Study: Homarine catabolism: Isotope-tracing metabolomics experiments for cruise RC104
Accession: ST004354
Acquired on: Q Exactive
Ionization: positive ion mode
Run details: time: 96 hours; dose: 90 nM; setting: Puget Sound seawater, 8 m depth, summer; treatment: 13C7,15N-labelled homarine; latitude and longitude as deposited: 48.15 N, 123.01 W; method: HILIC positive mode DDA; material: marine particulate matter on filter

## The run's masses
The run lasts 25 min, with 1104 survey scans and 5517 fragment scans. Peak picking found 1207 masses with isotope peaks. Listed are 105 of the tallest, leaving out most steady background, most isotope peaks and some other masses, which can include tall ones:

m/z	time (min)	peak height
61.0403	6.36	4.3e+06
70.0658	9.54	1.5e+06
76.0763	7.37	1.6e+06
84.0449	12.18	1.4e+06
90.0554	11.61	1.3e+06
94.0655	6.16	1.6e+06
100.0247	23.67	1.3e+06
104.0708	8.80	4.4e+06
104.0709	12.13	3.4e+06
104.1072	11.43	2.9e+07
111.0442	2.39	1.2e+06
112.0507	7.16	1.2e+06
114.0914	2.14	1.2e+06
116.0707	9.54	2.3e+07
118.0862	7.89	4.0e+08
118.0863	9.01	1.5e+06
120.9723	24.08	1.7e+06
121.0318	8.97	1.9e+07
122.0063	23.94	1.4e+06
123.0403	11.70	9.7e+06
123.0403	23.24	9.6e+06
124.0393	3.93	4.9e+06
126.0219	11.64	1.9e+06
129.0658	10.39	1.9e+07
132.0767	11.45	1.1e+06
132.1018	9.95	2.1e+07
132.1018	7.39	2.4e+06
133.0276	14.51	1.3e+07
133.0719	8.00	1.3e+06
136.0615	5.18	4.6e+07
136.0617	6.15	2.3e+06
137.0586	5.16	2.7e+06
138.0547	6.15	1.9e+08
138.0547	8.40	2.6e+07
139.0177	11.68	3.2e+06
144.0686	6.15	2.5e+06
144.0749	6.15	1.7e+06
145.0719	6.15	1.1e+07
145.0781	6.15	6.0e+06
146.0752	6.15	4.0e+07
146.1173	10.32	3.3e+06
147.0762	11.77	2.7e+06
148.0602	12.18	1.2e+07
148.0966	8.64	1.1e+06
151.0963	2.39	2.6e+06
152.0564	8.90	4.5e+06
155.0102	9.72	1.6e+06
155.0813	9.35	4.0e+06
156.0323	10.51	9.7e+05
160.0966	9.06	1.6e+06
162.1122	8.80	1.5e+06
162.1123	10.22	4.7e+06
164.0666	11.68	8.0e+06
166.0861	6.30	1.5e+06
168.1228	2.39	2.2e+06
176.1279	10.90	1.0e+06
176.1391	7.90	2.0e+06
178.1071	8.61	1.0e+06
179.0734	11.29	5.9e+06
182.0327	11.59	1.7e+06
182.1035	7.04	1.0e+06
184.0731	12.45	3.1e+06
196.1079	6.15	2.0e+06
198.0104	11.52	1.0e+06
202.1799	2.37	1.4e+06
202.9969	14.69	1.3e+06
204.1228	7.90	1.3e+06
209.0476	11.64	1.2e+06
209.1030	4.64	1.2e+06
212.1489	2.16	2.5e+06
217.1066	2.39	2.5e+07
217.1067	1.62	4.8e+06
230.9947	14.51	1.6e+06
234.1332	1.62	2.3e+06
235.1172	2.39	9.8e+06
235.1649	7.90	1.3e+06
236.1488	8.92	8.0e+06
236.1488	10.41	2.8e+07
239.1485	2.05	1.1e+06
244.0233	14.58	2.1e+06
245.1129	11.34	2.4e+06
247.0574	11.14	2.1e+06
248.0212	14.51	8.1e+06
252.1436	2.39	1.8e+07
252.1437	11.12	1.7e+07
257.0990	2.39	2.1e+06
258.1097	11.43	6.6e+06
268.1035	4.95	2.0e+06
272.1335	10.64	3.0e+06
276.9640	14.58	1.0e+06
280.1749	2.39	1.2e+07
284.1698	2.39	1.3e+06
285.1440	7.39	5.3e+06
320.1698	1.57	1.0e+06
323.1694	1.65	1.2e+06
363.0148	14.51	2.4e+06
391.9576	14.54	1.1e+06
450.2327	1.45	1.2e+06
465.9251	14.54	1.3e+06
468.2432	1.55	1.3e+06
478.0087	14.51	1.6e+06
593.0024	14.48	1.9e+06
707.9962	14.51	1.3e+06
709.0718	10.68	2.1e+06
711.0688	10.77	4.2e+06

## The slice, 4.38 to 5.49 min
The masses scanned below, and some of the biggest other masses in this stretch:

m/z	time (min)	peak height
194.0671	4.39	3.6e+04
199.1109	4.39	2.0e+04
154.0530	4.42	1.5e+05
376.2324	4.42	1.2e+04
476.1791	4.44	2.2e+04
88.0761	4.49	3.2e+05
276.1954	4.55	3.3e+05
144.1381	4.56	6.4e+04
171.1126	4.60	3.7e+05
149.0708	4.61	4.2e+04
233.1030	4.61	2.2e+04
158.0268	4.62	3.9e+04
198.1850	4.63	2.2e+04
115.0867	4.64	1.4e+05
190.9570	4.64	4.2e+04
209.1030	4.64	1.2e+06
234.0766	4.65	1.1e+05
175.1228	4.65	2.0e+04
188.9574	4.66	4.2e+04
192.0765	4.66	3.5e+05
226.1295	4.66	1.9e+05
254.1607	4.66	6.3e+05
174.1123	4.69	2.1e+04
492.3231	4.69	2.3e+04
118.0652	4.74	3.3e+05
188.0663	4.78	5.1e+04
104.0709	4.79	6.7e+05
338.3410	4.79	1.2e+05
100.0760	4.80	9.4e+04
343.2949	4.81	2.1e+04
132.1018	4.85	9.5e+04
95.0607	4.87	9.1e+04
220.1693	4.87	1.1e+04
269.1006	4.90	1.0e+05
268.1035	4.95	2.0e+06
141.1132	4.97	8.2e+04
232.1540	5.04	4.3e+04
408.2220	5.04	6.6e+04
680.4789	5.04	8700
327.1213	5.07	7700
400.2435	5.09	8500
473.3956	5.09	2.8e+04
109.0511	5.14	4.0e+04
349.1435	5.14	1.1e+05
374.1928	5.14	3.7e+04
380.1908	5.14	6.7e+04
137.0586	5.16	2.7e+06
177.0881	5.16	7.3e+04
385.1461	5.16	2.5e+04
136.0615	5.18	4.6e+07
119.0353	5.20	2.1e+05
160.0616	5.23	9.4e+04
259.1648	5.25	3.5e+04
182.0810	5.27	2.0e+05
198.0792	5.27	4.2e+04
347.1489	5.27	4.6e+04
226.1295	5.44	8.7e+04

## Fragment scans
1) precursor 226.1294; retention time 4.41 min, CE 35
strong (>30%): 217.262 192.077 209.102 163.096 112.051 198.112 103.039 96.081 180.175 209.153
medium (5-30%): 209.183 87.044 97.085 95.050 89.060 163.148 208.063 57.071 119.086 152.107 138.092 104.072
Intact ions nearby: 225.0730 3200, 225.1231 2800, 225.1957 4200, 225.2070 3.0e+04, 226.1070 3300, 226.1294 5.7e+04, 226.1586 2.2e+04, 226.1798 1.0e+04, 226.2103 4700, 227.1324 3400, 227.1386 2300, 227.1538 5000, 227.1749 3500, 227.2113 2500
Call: Best ion formula, uncertain: C9H16N5O2+. This scan alone may not settle the call.

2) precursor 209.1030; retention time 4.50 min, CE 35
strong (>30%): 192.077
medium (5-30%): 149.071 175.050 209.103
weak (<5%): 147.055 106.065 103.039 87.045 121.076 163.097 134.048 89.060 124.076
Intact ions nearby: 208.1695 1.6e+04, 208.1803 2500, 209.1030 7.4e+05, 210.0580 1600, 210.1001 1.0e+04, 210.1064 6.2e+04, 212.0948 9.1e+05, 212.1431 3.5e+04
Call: Comes out with scan 1, and the two masses fit one molecule, C9H12N4O2, as [M+NH4]+ there and [M+H]+ here. The ion is then C9H13N4O2+.

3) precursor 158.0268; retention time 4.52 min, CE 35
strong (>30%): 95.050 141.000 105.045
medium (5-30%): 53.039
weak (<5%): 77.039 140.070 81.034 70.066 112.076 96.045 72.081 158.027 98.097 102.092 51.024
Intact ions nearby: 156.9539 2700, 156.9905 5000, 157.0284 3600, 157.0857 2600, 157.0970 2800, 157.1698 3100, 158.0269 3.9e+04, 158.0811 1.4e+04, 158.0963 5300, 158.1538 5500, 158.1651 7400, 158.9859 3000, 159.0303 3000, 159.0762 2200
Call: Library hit: Benzenesulfonamide; C6H7NO2S; [M+H]+; N=S(=O)(O)c1ccccc1.

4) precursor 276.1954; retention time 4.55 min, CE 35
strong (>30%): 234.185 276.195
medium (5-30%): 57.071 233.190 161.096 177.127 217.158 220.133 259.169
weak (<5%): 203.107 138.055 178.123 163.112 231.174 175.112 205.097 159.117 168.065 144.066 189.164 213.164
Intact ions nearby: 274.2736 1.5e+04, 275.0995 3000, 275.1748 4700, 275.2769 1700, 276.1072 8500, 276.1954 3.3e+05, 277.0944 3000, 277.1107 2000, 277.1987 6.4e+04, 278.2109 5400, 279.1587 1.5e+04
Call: Assigned ions: 234.185 C15H24NO+, 233.190 C16H25O+, 161.096 C11H13O+, 57.071 C4H9+. Composition C17H26NO2+; not identified further. Estimated probability 0.93.
Possible structures for C17H25NO2 [M+H]+ (probability): CC(C)(C)c1cc(C2CC(=O)N2)cc(C(C)(C)C)c1O (in silico) 10% | 3-(3,5-ditert-butyl-2-hydroxyphenyl)prop-2-enamide, CC(C)(C)c1cc(C=CC(N)=O)c(O)c(C(C)(C)C)c1 3% | something else 87%

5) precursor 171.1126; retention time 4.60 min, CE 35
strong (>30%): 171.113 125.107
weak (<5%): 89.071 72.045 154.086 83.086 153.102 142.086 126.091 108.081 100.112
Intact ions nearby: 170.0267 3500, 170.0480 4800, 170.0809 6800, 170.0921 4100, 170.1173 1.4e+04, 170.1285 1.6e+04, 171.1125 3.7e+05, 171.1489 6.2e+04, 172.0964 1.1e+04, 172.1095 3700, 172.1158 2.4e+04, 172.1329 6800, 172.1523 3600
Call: C8H15N2O2+; most likely C8H14N2O2 as [M+H]+. No structure assigned. Estimated probability 0.85.

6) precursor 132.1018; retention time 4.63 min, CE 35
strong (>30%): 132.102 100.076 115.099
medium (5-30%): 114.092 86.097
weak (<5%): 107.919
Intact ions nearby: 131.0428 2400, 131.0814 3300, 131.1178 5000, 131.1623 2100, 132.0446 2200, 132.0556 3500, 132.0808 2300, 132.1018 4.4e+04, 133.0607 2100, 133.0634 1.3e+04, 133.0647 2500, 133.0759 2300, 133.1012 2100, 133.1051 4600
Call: C6H14NO2+; most likely C6H13NO2 as [M+H]+. No structure assigned. Estimated probability 0.96.
Possible structures for C6H13NO2 [M+H]+ (probability): 4-ethyl-4-oxidomorpholin-4-ium, CC[N+]1([O-])CCOCC1 10% | 1-nitrohexane, CCCCCC[N+](=O)[O-] 4% | something else 86%

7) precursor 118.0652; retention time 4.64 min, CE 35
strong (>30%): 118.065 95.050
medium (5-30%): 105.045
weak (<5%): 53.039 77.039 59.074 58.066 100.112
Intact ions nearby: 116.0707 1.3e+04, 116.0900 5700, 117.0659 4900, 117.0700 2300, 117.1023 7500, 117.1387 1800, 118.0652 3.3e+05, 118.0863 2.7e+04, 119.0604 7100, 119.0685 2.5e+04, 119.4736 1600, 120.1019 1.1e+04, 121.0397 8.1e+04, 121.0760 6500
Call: Best ion formula, uncertain: C8H8N+.

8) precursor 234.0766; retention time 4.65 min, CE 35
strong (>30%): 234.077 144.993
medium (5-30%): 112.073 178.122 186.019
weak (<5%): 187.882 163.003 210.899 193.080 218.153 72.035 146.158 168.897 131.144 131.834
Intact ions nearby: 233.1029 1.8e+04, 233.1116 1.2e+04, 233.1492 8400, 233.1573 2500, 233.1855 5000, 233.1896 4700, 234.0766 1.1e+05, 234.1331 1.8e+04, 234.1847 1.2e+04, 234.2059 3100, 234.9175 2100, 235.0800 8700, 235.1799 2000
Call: Peaks explained: 144.993 C3H6NaO3S+, 112.073 C4H11NNaO+. Tentatively C[N+](C)(CCO)CCCS(=O)(=O)[O-] (C7H17NO4S, [M+Na]+). Estimated probability 0.54.
Possible structures for C7H17NO4S [M+Na]+ (probability): C[N+](C)(CCO)CCCS(=O)(=O)[O-] 54% | something else 46%

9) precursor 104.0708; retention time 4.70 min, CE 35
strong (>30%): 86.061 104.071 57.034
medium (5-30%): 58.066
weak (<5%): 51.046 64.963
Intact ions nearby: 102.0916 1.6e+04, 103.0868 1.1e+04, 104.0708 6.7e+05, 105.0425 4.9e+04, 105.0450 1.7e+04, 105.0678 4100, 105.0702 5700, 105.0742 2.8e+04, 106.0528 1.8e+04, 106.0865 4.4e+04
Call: Neutral losses: H2O to 86.061. Peaks explained: 86.061 C4H8NO+, 57.034 C3H5O+. Likely 3-aminoisobutanoic acid, CC(CN)C(=O)O (C4H9NO2, [M+H]+). Estimated probability 0.80.
Possible structures for C4H9NO2 [M+H]+ (probability): 3-aminoisobutanoic acid, CC(CN)C(=O)O 80% | something else 20%

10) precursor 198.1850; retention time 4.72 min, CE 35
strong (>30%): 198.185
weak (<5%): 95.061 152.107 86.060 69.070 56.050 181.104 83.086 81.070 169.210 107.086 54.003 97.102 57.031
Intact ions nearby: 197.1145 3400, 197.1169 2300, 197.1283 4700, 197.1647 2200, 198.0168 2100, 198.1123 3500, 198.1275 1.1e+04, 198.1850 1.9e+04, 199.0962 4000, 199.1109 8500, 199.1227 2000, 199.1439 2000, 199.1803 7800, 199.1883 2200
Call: Composition C12H24NO+; not identified further. Estimated probability 0.92.
Possible structures for C12H23NO [M+H]+ (probability): Azacyclotridecan-2-one, O=C1CCCCCCCCCCCN1 33% | (8,8-dimethyl-1-oxaspiro[4.5]decan-2-yl)methanamine, CC1(C)CCC2(CCC(CN)O2)CC1 4% | something else 63%

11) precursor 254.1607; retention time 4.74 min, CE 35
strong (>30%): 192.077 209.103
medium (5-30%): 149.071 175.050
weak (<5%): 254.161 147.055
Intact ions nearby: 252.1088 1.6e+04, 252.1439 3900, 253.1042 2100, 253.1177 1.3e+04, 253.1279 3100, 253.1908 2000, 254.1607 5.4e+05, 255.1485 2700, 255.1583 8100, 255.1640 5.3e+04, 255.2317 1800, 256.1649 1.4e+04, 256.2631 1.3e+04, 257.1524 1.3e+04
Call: Neutral losses: C2H7N to 209.103. By mass alone: 149.071 C8H9N2O+. No confident formula. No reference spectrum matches.

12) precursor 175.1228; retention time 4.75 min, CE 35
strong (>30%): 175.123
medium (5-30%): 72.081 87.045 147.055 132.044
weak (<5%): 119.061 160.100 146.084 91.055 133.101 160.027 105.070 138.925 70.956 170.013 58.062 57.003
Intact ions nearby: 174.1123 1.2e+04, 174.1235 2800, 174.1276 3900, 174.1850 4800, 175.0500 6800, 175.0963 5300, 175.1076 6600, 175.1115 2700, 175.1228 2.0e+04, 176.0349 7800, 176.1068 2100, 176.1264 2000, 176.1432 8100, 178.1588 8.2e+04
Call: Peaks explained: 119.061 C7H7N2+, 91.055 C7H7+, 72.081 C4H10N+. Best ion formula, uncertain: C11H15N2+. Estimated probability 0.89. The spectrum may be mixed.

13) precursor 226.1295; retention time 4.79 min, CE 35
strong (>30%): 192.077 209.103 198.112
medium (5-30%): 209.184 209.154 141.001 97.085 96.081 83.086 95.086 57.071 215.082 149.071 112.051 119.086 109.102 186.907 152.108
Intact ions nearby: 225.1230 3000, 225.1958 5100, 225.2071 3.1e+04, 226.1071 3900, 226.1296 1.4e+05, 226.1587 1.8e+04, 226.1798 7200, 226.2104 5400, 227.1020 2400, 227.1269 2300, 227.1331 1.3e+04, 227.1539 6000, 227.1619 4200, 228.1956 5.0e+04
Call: Neutral losses: NH3 to 209.103. Composition C9H16N5O2+; not identified further. Another ion of the same compound would help confirm this.

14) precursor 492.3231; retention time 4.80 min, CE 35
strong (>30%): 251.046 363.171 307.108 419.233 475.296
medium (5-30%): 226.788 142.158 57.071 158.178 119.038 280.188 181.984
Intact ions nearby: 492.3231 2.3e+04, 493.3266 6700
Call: C28H47NO4P+; most likely C28H43O4P as [M+NH4]+. No structure assigned.

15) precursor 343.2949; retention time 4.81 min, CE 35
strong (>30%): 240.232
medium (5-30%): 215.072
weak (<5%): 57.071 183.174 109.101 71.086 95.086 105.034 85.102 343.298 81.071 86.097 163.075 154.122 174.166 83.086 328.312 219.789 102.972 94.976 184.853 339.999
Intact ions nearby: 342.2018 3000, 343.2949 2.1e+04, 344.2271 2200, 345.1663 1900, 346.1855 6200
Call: Peaks explained: 240.232 C15H30NO+, 183.174 C12H23O+, 109.101 C8H13+, 57.071 C4H9+. [M+H]+ of Lauramidopropyl betaine (C19H38N2O3); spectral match. CCCCCCCCCCCC(=O)NCCC[N+](C)(C)CC(=O)[O-] The spectrum does not place double bonds or branches.

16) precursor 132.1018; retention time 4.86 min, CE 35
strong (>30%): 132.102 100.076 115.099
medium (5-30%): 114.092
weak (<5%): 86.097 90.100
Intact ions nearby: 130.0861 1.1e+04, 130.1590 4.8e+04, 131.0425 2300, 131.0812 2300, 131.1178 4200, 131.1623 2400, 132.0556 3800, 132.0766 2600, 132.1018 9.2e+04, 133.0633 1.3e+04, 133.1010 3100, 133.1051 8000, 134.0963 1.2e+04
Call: Fragment formulas: 114.092 C6H12NO+, 100.076 C5H10NO+. Composition C6H14NO2+; not identified further. Estimated probability 1.00.

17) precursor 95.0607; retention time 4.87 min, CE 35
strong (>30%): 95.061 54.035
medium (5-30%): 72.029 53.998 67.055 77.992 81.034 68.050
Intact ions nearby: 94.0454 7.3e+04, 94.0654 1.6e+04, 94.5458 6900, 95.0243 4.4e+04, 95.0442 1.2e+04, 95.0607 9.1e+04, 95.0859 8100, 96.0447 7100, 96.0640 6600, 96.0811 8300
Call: Neutral losses: HCN to 68.050. By mass alone: 68.050 C4H6N+. No confident formula. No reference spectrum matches.

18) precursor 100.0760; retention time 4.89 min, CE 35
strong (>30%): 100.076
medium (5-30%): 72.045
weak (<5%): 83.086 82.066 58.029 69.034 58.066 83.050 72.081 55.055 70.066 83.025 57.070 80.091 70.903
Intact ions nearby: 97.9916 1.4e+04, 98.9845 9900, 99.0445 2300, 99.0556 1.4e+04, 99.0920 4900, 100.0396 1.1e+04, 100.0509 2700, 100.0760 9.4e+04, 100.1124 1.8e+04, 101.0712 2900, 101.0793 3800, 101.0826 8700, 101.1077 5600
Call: Neutral losses: H2O to 82.066, C2H4 to 72.045, CH5N to 69.034, C3H6 to 58.029. C5H10NO+; most likely C5H9NO as [M+H]+. No structure assigned. Estimated probability 0.88.
Possible structures for C5H9NO [M+H]+ (probability): Butyl isocyanate, CCCCN=C=O 17% | 4-ethylazetidin-2-one, CCC1CC(=O)N1 7% | something else 76%

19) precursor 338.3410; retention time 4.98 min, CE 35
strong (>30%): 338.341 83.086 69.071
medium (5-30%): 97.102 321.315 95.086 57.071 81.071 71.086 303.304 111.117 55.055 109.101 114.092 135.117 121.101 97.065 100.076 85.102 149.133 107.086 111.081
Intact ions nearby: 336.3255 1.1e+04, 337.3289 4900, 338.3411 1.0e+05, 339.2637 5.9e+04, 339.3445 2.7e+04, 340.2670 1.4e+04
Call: Neutral losses: NH3 to 321.315, H2O + NH3 to 303.304. C22H44NO+; most likely C22H43NO as [M+H]+. No structure assigned. Estimated probability 0.94.

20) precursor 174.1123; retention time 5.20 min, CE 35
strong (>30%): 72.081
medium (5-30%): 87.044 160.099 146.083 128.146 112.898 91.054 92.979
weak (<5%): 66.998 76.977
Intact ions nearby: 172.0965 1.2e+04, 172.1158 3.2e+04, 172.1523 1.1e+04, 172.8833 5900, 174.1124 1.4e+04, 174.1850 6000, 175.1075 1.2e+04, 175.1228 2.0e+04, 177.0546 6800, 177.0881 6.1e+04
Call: Composition C8H16NO3+; not identified further. Estimated probability 0.95.
Possible structures (probability): (4,4-dimethylmorpholin-4-ium-2-yl) acetate, CC(=O)OC1C[N+](C)(C)CCO1 as [M]+ 11% | methyl N-acetylvalinate, COC(=O)C(NC(C)=O)C(C)C as [M+H]+ 3% | something else 86%

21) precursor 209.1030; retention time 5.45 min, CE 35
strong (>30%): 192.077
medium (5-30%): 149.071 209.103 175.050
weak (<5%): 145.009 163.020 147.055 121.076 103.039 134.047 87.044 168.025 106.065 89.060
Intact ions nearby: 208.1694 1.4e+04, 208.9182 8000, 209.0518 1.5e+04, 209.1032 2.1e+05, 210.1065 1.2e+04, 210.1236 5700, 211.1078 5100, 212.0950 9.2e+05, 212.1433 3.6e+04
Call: This mass peaks at the same time as that of scan 1, and the two masses fit one molecule, C9H12N4O2, as [M+NH4]+ there and [M+H]+ here. The ion is then C9H13N4O2+.

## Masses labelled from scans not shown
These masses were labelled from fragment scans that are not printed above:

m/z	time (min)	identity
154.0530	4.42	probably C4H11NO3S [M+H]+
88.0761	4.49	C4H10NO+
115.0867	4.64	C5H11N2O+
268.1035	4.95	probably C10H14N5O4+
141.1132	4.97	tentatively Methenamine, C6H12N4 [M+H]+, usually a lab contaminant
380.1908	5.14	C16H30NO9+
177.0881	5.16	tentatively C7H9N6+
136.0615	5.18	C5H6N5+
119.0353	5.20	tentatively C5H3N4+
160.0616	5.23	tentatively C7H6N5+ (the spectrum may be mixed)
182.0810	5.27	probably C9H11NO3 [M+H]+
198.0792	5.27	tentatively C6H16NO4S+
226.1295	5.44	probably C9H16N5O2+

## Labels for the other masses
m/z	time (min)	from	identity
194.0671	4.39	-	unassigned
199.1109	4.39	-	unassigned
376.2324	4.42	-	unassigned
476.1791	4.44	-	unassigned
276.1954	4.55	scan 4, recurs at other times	C17H26NO2+ (perhaps background, or a peak's tail)
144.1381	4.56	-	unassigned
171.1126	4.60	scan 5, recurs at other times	probably C8H14N2O2 [M+H]+ (perhaps background, or a peak's tail)
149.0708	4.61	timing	probably an in-source fragment of the molecule that gives 209.1030 (C9H12N4O2)
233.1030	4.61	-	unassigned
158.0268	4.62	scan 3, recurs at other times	putatively Benzenesulfonamide, C6H7NO2S [M+H]+ (perhaps background, or a peak's tail)
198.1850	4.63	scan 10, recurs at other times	C12H24NO+ (perhaps background, or a peak's tail)
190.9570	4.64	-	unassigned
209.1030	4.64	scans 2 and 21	C9H13N4O2+, which with 226.1295, 192.0765 and 149.0708 fits [M+H]+ of C9H12N4O2
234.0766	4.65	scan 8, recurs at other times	tentatively C[N+](C)(CCO)CCCS(=O)(=O)[O-], C7H17NO4S [M+Na]+, usually a lab contaminant (perhaps background, or a peak's tail)
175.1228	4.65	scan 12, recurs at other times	tentatively C11H15N2+ (the spectrum may be mixed) (perhaps background, or a peak's tail)
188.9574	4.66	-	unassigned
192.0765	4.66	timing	probably [M+H-NH3]+ of the molecule that gives 209.1030 (C9H12N4O2)
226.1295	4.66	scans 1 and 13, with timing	probably [M+NH4]+ of the molecule that gives 209.1030 (C9H12N4O2)
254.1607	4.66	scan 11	unassigned
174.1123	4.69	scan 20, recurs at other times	C8H16NO3+ (perhaps background, or a peak's tail)
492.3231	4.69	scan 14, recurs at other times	probably C28H43O4P [M+NH4]+ (perhaps background, or a peak's tail)
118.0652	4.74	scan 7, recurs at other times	tentatively C8H8N+ (perhaps background, or a peak's tail)
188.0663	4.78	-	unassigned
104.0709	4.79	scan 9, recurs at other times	likely 3-aminoisobutanoic acid, C4H9NO2 [M+H]+ (perhaps background, or a peak's tail)
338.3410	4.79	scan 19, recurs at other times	probably C22H43NO [M+H]+ (perhaps background, or a peak's tail)
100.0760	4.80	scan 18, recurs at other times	probably C5H9NO [M+H]+ (perhaps background, or a peak's tail)
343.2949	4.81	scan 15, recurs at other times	putatively Lauramidopropyl betaine or an isomer, C19H38N2O3 [M+H]+, usually a lab contaminant (perhaps background, or a peak's tail)
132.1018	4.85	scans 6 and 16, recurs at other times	probably C6H13NO2 [M+H]+ (perhaps background, or a peak's tail)
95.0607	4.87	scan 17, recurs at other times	unassigned (perhaps background, or a peak's tail)
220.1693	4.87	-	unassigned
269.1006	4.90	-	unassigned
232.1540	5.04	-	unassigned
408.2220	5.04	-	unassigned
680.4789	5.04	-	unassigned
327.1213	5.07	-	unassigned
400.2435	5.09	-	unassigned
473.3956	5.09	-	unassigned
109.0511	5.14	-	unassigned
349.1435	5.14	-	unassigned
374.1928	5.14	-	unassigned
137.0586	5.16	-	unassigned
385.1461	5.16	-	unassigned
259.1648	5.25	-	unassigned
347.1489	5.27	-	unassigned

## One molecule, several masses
- At 4.64 min, 4 masses probably come from one molecule, C9H12N4O2: 209.1030 [M+H]+, 226.1295 [M+NH4]+, 192.0765 [M+H-NH3]+ and 149.0708 fragment.